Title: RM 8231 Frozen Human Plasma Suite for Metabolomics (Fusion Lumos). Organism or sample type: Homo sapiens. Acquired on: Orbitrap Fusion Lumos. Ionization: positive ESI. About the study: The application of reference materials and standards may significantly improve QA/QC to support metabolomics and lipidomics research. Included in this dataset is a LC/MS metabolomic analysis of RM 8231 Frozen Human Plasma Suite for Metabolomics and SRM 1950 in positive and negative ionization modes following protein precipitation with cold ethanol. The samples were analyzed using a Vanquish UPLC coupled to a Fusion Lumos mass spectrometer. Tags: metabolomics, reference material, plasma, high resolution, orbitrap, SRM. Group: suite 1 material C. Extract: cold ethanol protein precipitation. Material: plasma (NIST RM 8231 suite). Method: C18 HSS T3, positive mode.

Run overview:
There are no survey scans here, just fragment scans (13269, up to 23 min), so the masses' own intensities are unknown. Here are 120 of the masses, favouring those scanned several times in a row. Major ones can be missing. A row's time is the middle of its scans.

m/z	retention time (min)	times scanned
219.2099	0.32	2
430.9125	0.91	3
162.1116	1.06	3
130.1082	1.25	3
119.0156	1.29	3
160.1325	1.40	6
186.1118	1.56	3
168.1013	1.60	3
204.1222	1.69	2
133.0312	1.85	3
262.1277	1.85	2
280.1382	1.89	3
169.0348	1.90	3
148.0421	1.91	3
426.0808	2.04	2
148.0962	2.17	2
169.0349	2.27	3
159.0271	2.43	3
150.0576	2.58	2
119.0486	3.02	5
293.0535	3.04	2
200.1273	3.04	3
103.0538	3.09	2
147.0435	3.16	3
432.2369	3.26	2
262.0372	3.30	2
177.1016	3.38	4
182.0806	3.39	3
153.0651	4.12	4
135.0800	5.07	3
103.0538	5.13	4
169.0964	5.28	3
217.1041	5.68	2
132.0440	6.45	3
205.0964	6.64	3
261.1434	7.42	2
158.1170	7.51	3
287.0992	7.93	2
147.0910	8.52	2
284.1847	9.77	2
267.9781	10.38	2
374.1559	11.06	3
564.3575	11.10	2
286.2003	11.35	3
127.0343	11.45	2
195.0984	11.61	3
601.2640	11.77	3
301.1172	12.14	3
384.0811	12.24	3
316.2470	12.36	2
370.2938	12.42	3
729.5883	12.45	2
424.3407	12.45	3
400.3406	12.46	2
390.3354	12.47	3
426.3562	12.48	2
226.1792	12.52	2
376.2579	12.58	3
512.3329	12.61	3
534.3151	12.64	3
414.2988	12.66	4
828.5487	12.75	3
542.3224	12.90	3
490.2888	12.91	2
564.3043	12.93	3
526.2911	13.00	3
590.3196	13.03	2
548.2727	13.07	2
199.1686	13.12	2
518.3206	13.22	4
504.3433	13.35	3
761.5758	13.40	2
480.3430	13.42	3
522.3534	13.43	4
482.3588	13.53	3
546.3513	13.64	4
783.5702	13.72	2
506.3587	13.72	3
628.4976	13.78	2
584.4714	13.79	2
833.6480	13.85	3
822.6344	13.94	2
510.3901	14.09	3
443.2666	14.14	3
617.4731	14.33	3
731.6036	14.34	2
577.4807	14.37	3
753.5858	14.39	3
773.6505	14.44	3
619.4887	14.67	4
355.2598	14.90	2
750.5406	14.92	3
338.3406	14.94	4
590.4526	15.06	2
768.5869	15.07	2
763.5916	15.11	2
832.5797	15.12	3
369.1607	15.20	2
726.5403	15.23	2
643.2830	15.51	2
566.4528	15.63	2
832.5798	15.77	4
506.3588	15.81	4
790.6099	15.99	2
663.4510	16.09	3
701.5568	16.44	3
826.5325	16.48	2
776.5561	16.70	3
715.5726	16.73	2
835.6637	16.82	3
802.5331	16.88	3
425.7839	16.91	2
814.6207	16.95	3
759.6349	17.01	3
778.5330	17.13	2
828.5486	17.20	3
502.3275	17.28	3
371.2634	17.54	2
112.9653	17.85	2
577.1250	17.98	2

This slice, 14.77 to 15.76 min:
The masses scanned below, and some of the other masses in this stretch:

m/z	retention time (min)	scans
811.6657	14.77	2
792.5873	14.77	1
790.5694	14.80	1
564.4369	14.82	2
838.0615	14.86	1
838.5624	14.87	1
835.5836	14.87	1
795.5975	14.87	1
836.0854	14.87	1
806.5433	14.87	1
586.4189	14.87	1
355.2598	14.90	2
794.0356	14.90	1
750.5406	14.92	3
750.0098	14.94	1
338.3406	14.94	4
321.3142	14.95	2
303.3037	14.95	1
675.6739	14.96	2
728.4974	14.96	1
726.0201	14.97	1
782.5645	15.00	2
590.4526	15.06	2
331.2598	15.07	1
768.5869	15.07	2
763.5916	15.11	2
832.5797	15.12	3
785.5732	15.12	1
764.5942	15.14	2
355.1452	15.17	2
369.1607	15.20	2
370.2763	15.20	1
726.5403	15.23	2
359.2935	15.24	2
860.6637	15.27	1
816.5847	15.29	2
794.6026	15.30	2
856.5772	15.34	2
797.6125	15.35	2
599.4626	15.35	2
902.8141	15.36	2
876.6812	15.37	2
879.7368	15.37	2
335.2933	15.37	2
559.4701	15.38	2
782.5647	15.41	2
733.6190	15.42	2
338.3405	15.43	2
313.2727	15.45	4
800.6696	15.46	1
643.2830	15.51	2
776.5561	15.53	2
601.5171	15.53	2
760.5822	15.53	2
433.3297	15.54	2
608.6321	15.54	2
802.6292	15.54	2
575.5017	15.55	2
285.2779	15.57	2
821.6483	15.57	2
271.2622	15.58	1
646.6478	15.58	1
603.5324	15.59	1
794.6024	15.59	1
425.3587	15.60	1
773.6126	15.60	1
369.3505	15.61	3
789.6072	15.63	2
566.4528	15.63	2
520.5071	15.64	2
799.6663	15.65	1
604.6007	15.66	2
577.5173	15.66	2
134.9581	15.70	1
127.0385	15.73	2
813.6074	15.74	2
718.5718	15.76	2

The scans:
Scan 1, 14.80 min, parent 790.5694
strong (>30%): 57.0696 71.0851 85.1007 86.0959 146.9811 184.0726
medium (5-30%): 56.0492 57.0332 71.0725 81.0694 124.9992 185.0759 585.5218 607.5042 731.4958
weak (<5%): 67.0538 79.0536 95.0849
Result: A weak lead: PC O-36:4, C44H82NO7P, [M+Na]+.
Peak assignments: 56.0492 C3H6N+; 57.0332 C3H5O+; 57.0696 C4H9+; 67.0538 C5H7+; 71.0851 C5H11+; 79.0536 C6H7+; 81.0694 C6H9+; 85.1007 C6H13+; 86.0959 C5H12N+; 95.0849 C7H11+; 146.9811 C2H5NaO4P+; 607.5042 C41H67O3+

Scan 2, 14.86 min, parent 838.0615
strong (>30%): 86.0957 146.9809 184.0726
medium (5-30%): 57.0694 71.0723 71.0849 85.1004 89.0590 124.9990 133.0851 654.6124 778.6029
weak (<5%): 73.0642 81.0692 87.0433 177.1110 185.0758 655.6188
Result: By mass alone: 133.0851 C6H13O3+, 89.0590 C4H9O2+, 86.0957 C5H12N+, 85.1004 C6H13+, 71.0849 C5H11+, 57.0694 C4H9+. Possible markers: 89.0590 (polyethylene glycol unit).

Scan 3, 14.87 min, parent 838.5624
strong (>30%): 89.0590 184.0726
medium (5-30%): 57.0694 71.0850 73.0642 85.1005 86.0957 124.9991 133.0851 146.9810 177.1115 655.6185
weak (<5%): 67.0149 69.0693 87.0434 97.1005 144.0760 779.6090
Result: By mass alone: 133.0851 C6H13O3+, 89.0590 C4H9O2+, 86.0957 C5H12N+, 85.1005 C6H13+, 73.0642 C4H9O+, 71.0850 C5H11+, 57.0694 C4H9+. Possible markers: 133.0851 (polyethylene glycol unit), 89.0590 (polyethylene glycol unit).

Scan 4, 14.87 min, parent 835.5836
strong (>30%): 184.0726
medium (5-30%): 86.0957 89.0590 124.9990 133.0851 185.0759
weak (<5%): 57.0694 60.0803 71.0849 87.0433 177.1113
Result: By mass alone: 133.0851 C6H13O3+, 89.0590 C4H9O2+, 86.0957 C5H12N+.

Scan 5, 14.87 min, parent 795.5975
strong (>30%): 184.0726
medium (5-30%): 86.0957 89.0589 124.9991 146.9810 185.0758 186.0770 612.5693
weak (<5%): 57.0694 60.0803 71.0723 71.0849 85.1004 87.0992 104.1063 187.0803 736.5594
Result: Best ion formula, uncertain: C43H85N2NaO7P+. Another ion of the same compound would help confirm this.
Peak assignments: 57.0694 C4H9+; 60.0803 C3H10N+; 86.0957 C5H12N+; 146.9810 C2H5NaO4P+

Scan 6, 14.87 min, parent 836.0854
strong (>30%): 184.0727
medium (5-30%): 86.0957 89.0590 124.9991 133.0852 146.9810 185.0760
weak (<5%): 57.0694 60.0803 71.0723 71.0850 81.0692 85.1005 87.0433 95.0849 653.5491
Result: By mass alone: 133.0852 C6H13O3+, 89.0590 C4H9O2+, 86.0957 C5H12N+.

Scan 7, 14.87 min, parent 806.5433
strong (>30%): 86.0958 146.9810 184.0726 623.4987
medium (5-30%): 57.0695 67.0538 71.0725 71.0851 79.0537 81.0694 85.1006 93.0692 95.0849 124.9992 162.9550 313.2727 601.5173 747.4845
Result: Appears at about the same time as scan 1, and together they fit one molecule, C44H82NO7P, as [M+Na]+ there and [M+K]+ here. Going by this scan only: By mass alone: 95.0849 C7H11+, 93.0692 C7H9+, 86.0958 C5H12N+, 85.1006 C6H13+, 81.0694 C6H9+, 79.0537 C6H7+, 71.0851 C5H11+, 67.0538 C5H7+, 57.0695 C4H9+.

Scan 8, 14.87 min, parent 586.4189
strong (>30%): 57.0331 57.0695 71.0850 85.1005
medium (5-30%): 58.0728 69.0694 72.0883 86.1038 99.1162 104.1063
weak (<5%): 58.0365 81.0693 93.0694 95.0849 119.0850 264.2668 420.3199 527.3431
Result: A weak lead: LPC O-22:1, C30H62NO6P, [M+Na]+. A better scan would help confirm this.
Peak assignments: 57.0331 C3H5O+; 57.0695 C4H9+; 69.0694 C5H9+; 71.0850 C5H11+; 85.1005 C6H13+; 93.0694 C7H9+; 99.1162 C7H15+; 104.1063 C5H14NO+; 264.2668 C18H34N+; 527.3431 C27H53NaO6P+ (loss of C3H9N)

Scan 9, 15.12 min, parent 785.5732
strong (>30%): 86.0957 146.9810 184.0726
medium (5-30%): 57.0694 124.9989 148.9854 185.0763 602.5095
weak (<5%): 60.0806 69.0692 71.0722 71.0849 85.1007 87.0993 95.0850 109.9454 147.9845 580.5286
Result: By mass alone: 86.0957 C5H12N+, 57.0694 C4H9+.

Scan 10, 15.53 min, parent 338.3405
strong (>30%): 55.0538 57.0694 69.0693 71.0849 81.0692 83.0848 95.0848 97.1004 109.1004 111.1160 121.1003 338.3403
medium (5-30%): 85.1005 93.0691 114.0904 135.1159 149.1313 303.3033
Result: C22H43NO, seen as [M+H]+: FA 22:1 amide. Double-bond position and branching are not determined.
Peak assignments: 55.0538 C4H7+; 57.0694 C4H9+; 69.0693 C5H9+; 71.0849 C5H11+; 81.0692 C6H9+; 83.0848 C6H11+; 85.1005 C6H13+; 93.0691 C7H9+; 95.0848 C7H11+; 97.1004 C7H13+; 109.1004 C8H13+; 111.1160 C8H15+; 114.0904 C6H12NO+; 121.1003 C9H13+; 135.1159 C10H15+; 149.1313 C11H17+; 303.3033 C22H39+ (loss of H2O + NH3); 338.3403 C22H44NO+ precursor

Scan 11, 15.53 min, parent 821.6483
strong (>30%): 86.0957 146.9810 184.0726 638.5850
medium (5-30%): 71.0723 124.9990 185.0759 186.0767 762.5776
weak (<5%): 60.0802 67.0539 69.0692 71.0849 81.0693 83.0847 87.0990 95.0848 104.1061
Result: Composition C46H91N2NaO6P+; not identified further. Likely class: Sphingolipids.
Peak assignments: 86.0957 C5H12N+; 146.9810 C2H5NaO4P+

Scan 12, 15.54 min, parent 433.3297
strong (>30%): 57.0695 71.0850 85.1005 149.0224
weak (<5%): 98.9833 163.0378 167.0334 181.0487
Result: Composition C27H45O4+; not identified further. Likely class: Benzene and substituted derivatives.
Peak assignments: 57.0695 C4H9+; 71.0850 C5H11+; 85.1005 C6H13+; 149.0224 C8H5O3+

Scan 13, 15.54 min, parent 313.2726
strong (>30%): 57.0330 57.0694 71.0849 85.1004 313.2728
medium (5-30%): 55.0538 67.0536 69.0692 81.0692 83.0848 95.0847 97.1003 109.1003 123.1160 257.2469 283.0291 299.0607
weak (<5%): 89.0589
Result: [M+H-H2O]+ of MG 16:0, C19H38O4.
Peak assignments: 55.0538 C4H7+; 57.0330 C3H5O+; 57.0694 C4H9+; 67.0536 C5H7+; 69.0692 C5H9+; 71.0849 C5H11+; 81.0692 C6H9+; 83.0848 C6H11+; 85.1004 C6H13+; 95.0847 C7H11+; 97.1003 C7H13+; 109.1003 C8H13+; 123.1160 C9H15+ (loss of C10H22O3); 313.2728 C19H37O3+ precursor

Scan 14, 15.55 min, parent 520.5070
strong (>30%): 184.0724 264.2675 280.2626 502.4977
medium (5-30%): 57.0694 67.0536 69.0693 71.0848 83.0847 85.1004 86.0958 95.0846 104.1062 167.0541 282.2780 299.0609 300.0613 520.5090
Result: Cer 18:1;O2/16:0, C34H67NO3, [M+H-H2O]+; ceramide by its class-specific fragments.
Peak assignments: 57.0694 C4H9+; 67.0536 C5H7+; 69.0693 C5H9+; 71.0848 C5H11+; 83.0847 C6H11+; 85.1004 C6H13+; 95.0846 C7H11+; 264.2675 C18H34N+; 282.2780 C18H36NO+; 520.5090 C34H66NO2+ precursor

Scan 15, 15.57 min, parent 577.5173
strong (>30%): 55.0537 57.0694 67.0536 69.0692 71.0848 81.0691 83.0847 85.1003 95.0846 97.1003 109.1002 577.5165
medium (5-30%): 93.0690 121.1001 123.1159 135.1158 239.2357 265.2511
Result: Best ion formula, uncertain: C37H69O4+.
Peak assignments: 55.0537 C4H7+; 57.0694 C4H9+; 67.0536 C5H7+; 69.0692 C5H9+; 71.0848 C5H11+; 81.0691 C6H9+; 83.0847 C6H11+; 85.1003 C6H13+; 93.0690 C7H9+; 95.0846 C7H11+; 97.1003 C7H13+; 109.1002 C8H13+; 121.1001 C9H13+; 123.1159 C9H15+; 135.1158 C10H15+; 239.2357 C16H31O+; 265.2511 C18H33O+; 577.5165 C37H69O4+ precursor

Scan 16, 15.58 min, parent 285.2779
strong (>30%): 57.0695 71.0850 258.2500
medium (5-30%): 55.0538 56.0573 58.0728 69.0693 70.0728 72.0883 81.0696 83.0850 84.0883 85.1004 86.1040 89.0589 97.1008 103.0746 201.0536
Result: Ion C18H37O2+, likely [M+H]+ of C18H36O2; structure open. Likely class: Fatty Acyls.
Peak assignments: 55.0538 C4H7+; 57.0695 C4H9+; 69.0693 C5H9+; 71.0850 C5H11+; 81.0696 C6H9+; 83.0850 C6H11+; 85.1004 C6H13+; 97.1008 C7H13+ (loss of C11H24O2); 103.0746 C5H11O2+ (loss of C13H26)

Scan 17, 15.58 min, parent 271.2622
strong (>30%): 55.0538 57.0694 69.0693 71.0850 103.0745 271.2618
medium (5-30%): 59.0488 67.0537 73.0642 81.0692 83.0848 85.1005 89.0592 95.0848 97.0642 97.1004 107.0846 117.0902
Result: Ion C17H35O2+, likely [M+H]+ of C17H34O2; structure open. Likely class: Fatty Acyls.
Structure candidates for C17H34O2 [M+H]+, most likely first: Methyl hexadecanoate, CCCCCCCCCCCCCCCC(=O)OC 0.37; other 0.63
Peak assignments: 55.0538 C4H7+; 57.0694 C4H9+; 59.0488 C3H7O+; 67.0537 C5H7+; 69.0693 C5H9+; 71.0850 C5H11+; 73.0642 C4H9O+ (loss of C13H26O); 81.0692 C6H9+; 83.0848 C6H11+ (loss of C11H24O2); 85.1005 C6H13+ (loss of C11H22O2); 95.0848 C7H11+; 97.0642 C6H9O+; 97.1004 C7H13+ (loss of C10H22O2); 103.0745 C5H11O2+ (loss of C12H24); 107.0846 C8H11+; 117.0902 C6H13O2+ (loss of C11H22); 271.2618 C17H35O2+ precursor

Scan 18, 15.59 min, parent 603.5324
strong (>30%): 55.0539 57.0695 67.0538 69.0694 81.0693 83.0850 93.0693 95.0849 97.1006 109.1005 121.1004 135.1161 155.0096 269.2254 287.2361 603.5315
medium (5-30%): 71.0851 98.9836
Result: Ion C39H71O4+, likely [M+H-H2O]+ of C39H72O5; structure open. Likely class: Glycerolipids.
Peak assignments: 55.0539 C4H7+; 57.0695 C4H9+; 67.0538 C5H7+; 69.0694 C5H9+; 71.0851 C5H11+; 81.0693 C6H9+; 83.0850 C6H11+; 93.0693 C7H9+; 95.0849 C7H11+; 97.1006 C7H13+; 109.1005 C8H13+; 121.1004 C9H13+; 135.1161 C10H15+; 269.2254 C20H29+; 603.5315 C39H71O4+ precursor

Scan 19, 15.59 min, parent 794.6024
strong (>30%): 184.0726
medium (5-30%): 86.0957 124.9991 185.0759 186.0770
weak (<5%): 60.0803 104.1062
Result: Lipid: PC O-38:5 (C46H84NO7P, [M+H]+).
Peak assignments: 86.0957 C5H12N+; 124.9991 C2H6O4P+; 184.0726 C5H15NO4P+

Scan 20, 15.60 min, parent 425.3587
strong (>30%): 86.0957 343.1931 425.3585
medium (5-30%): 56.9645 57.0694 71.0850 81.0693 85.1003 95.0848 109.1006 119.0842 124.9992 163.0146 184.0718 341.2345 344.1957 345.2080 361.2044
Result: By mass alone: 119.0842 C9H11+, 109.1006 C8H13+, 95.0848 C7H11+, 86.0957 C5H12N+, 85.1003 C6H13+, 81.0693 C6H9+, 71.0850 C5H11+, 57.0694 C4H9+.

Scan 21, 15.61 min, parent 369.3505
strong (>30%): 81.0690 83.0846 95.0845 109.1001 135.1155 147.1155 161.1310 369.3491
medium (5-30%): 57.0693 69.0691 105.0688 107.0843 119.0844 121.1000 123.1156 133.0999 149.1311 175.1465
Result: Composition C27H45+; not identified further. Likely class: Steroids and steroid derivatives.
Peak assignments: 57.0693 C4H9+; 69.0691 C5H9+; 81.0690 C6H9+; 83.0846 C6H11+; 95.0845 C7H11+; 105.0688 C8H9+; 107.0843 C8H11+; 109.1001 C8H13+; 119.0844 C9H11+; 121.1000 C9H13+; 123.1156 C9H15+; 133.0999 C10H13+; 135.1155 C10H15+; 147.1155 C11H15+; 149.1311 C11H17+; 161.1310 C12H17+; 175.1465 C13H19+ (loss of C14H26); 369.3491 C27H45+ precursor

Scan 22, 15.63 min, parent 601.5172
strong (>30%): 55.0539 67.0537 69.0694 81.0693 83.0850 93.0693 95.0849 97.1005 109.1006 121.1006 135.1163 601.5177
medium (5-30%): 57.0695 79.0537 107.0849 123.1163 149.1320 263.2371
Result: Ion C39H69O4+, likely [M+H-H2O]+ of C39H70O5; structure open. Likely class: Glycerolipids.
Peak assignments: 55.0539 C4H7+; 57.0695 C4H9+; 67.0537 C5H7+; 69.0694 C5H9+; 79.0537 C6H7+; 81.0693 C6H9+; 83.0850 C6H11+; 93.0693 C7H9+; 95.0849 C7H11+; 97.1005 C7H13+; 107.0849 C8H11+; 109.1006 C8H13+; 121.1006 C9H13+; 123.1163 C9H15+; 135.1163 C10H15+; 149.1320 C11H17+; 601.5177 C39H69O4+ precursor

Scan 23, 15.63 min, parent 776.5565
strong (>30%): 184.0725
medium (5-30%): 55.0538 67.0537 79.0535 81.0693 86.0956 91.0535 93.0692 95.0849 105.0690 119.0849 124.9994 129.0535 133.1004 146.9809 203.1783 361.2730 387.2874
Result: Composition C45H79NO7P+; not identified further.
Peak assignments: 55.0538 C4H7+; 67.0537 C5H7+; 79.0535 C6H7+; 81.0693 C6H9+; 86.0956 C5H12N+; 91.0535 C7H7+; 93.0692 C7H9+; 95.0849 C7H11+; 105.0690 C8H9+; 119.0849 C9H11+; 124.9994 C2H6O4P+; 129.0535 C6H9O3+; 133.1004 C10H13+; 184.0725 C5H15NO4P+; 203.1783 C15H23+; 361.2730 C26H35N+•; 387.2874 C25H39O3+

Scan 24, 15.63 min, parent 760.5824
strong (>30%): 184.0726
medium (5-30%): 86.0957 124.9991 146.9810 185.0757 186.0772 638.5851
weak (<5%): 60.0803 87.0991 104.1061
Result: [M+H]+ of PC 34:1, C42H82NO8P.
Peak assignments: 86.0957 C5H12N+; 124.9991 C2H6O4P+; 184.0726 C5H15NO4P+

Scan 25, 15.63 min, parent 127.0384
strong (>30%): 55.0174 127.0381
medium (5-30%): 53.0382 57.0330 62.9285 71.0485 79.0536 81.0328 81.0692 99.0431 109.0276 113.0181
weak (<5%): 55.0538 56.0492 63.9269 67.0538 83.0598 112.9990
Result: Composition C6H7O3+; not identified further.
Peak assignments: 53.0382 C4H5+ (loss of C2H2O3); 55.0174 C3H3O+ (loss of C3H4O2); 55.0538 C4H7+ (loss of C2O3); 57.0330 C3H5O+ (loss of C3H2O2); 71.0485 C4H7O+ (loss of C2O2); 81.0328 C5H5O+ (loss of CH2O2); 99.0431 C5H7O2+ (loss of CO); 109.0276 C6H5O2+ (loss of H2O); 127.0381 C6H7O3+ precursor

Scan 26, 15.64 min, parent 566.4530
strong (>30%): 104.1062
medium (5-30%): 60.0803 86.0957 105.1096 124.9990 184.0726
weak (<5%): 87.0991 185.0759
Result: Composition C30H65NO6P+; not identified further. Likely class: Glycerophospholipids.
Peak assignments: 60.0803 C3H10N+; 86.0957 C5H12N+; 104.1062 C5H14NO+; 124.9990 C2H6O4P+; 184.0726 C5H15NO4P+

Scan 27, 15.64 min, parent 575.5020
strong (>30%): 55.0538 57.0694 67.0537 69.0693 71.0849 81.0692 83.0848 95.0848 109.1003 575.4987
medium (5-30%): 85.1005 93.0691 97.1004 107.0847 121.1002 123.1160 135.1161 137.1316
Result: Ion C37H67O4+, likely [M+H-H2O]+ of C37H68O5; structure open. Likely class: Glycerolipids.
Peak assignments: 55.0538 C4H7+; 57.0694 C4H9+; 67.0537 C5H7+; 69.0693 C5H9+; 71.0849 C5H11+; 81.0692 C6H9+; 83.0848 C6H11+; 85.1005 C6H13+; 93.0691 C7H9+; 95.0848 C7H11+; 97.1004 C7H13+; 107.0847 C8H11+; 109.1003 C8H13+; 121.1002 C9H13+; 123.1160 C9H15+; 135.1161 C10H15+; 137.1316 C10H17+; 575.4987 C37H67O4+ precursor

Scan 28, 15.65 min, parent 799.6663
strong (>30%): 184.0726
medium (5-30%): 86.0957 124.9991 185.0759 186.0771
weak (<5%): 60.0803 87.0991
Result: SM 41:2;O2, C46H91N2O6P, [M+H]+; sphingomyelin by its class-specific fragments.
Peak assignments: 86.0957 C5H12N+; 124.9991 C2H6O4P+; 184.0726 C5H15NO4P+

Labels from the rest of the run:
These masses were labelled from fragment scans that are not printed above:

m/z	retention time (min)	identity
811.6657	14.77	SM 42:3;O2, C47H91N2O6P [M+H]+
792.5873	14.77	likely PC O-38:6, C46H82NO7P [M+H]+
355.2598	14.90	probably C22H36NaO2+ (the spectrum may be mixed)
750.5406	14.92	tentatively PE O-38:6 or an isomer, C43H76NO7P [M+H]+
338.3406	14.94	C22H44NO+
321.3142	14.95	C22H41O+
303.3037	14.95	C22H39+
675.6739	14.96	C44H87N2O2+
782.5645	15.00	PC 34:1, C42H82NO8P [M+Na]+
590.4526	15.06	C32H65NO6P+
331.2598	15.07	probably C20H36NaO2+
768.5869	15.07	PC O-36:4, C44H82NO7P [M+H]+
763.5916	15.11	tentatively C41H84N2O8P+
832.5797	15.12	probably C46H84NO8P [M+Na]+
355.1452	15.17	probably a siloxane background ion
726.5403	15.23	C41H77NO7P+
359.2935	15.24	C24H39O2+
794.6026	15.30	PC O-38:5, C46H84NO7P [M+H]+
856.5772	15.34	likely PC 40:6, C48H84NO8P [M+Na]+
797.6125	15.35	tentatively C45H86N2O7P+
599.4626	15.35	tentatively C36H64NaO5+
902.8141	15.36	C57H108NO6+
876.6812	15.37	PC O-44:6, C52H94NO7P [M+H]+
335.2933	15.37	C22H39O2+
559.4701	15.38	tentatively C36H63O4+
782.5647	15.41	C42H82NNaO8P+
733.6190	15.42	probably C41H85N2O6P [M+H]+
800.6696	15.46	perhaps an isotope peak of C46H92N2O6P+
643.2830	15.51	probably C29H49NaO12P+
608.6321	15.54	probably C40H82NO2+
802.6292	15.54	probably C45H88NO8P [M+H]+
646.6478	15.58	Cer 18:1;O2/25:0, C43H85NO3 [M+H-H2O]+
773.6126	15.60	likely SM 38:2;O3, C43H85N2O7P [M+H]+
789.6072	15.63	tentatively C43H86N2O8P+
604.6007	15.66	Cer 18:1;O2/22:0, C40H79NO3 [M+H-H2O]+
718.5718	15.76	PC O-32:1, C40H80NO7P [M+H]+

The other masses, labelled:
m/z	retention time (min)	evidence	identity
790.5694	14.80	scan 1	tentatively PC O-36:4, C44H82NO7P [M+Na]+
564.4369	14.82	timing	probably [M+H]+ of the molecule that gives 586.4189 (tentatively LPC O-22:1)
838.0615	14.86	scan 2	no label
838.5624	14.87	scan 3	no label
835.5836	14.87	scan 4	no label
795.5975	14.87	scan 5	tentatively C43H85N2NaO7P+
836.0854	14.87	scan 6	no label
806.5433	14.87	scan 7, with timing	probably [M+K]+ of the molecule that gives 790.5694 (tentatively PC O-36:4)
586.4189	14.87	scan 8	tentatively LPC O-22:1, C30H62NO6P [M+Na]+
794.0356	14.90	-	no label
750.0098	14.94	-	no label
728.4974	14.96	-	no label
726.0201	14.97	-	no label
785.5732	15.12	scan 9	no label
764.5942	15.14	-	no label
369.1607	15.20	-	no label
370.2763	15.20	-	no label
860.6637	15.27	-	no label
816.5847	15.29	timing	probably [M+Na]+ of the molecule that gives 794.6026 (PC O-38:5)
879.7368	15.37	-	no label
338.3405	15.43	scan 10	putatively FA 22:1 amide, C22H43NO [M+H]+, usually a lab contaminant
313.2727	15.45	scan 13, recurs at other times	MG 16:0, C19H38O4 [M+H-H2O]+ (perhaps background, or a peak's tail)
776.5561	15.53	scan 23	C45H79NO7P+
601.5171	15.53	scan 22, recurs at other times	probably C39H70O5 [M+H-H2O]+ (perhaps background, or a peak's tail)
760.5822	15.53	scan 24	PC 34:1, C42H82NO8P [M+H]+
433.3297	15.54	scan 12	C27H45O4+
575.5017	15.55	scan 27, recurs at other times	probably C37H68O5 [M+H-H2O]+ (perhaps background, or a peak's tail)
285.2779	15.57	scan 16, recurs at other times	probably C18H36O2 [M+H]+ (perhaps background, or a peak's tail)
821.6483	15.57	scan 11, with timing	probably [M+Na]+ of the molecule that gives 799.6663 (SM 41:2;O2)
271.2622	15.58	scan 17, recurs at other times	probably C17H34O2 [M+H]+ (perhaps background, or a peak's tail)
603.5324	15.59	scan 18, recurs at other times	probably C39H72O5 [M+H-H2O]+ (perhaps background, or a peak's tail)
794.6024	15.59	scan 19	PC O-38:5, C46H84NO7P [M+H]+
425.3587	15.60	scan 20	no label
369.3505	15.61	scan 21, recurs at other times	C27H45+ (perhaps background, or a peak's tail)
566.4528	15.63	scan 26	C30H65NO6P+
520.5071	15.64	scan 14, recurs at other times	Cer 18:1;O2/16:0, C34H67NO3 [M+H-H2O]+ (perhaps background, or a peak's tail)
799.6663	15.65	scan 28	SM 41:2;O2, C46H91N2O6P [M+H]+
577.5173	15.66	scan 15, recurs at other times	tentatively C37H69O4+ (perhaps background, or a peak's tail)
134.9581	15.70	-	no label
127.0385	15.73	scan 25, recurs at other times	C6H7O3+ (perhaps background, or a peak's tail)
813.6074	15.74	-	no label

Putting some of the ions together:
- At 14.80 min, 2 masses probably come from one molecule, tentatively PC O-36:4 (C44H82NO7P): 790.5694 [M+Na]+ and 806.5433 [M+K]+.
- At 14.87 min, 2 masses probably come from one molecule, tentatively LPC O-22:1 (C30H62NO6P): 586.4189 [M+Na]+ and 564.4369 [M+H]+.
- At 15.30 min, 2 masses probably come from one molecule, PC O-38:5 (C46H84NO7P): 794.6026 [M+H]+ and 816.5847 [M+Na]+.
- At 15.65 min, 2 masses probably come from one molecule, SM 41:2;O2 (C46H91N2O6P): 799.6663 [M+H]+ and 821.6483 [M+Na]+.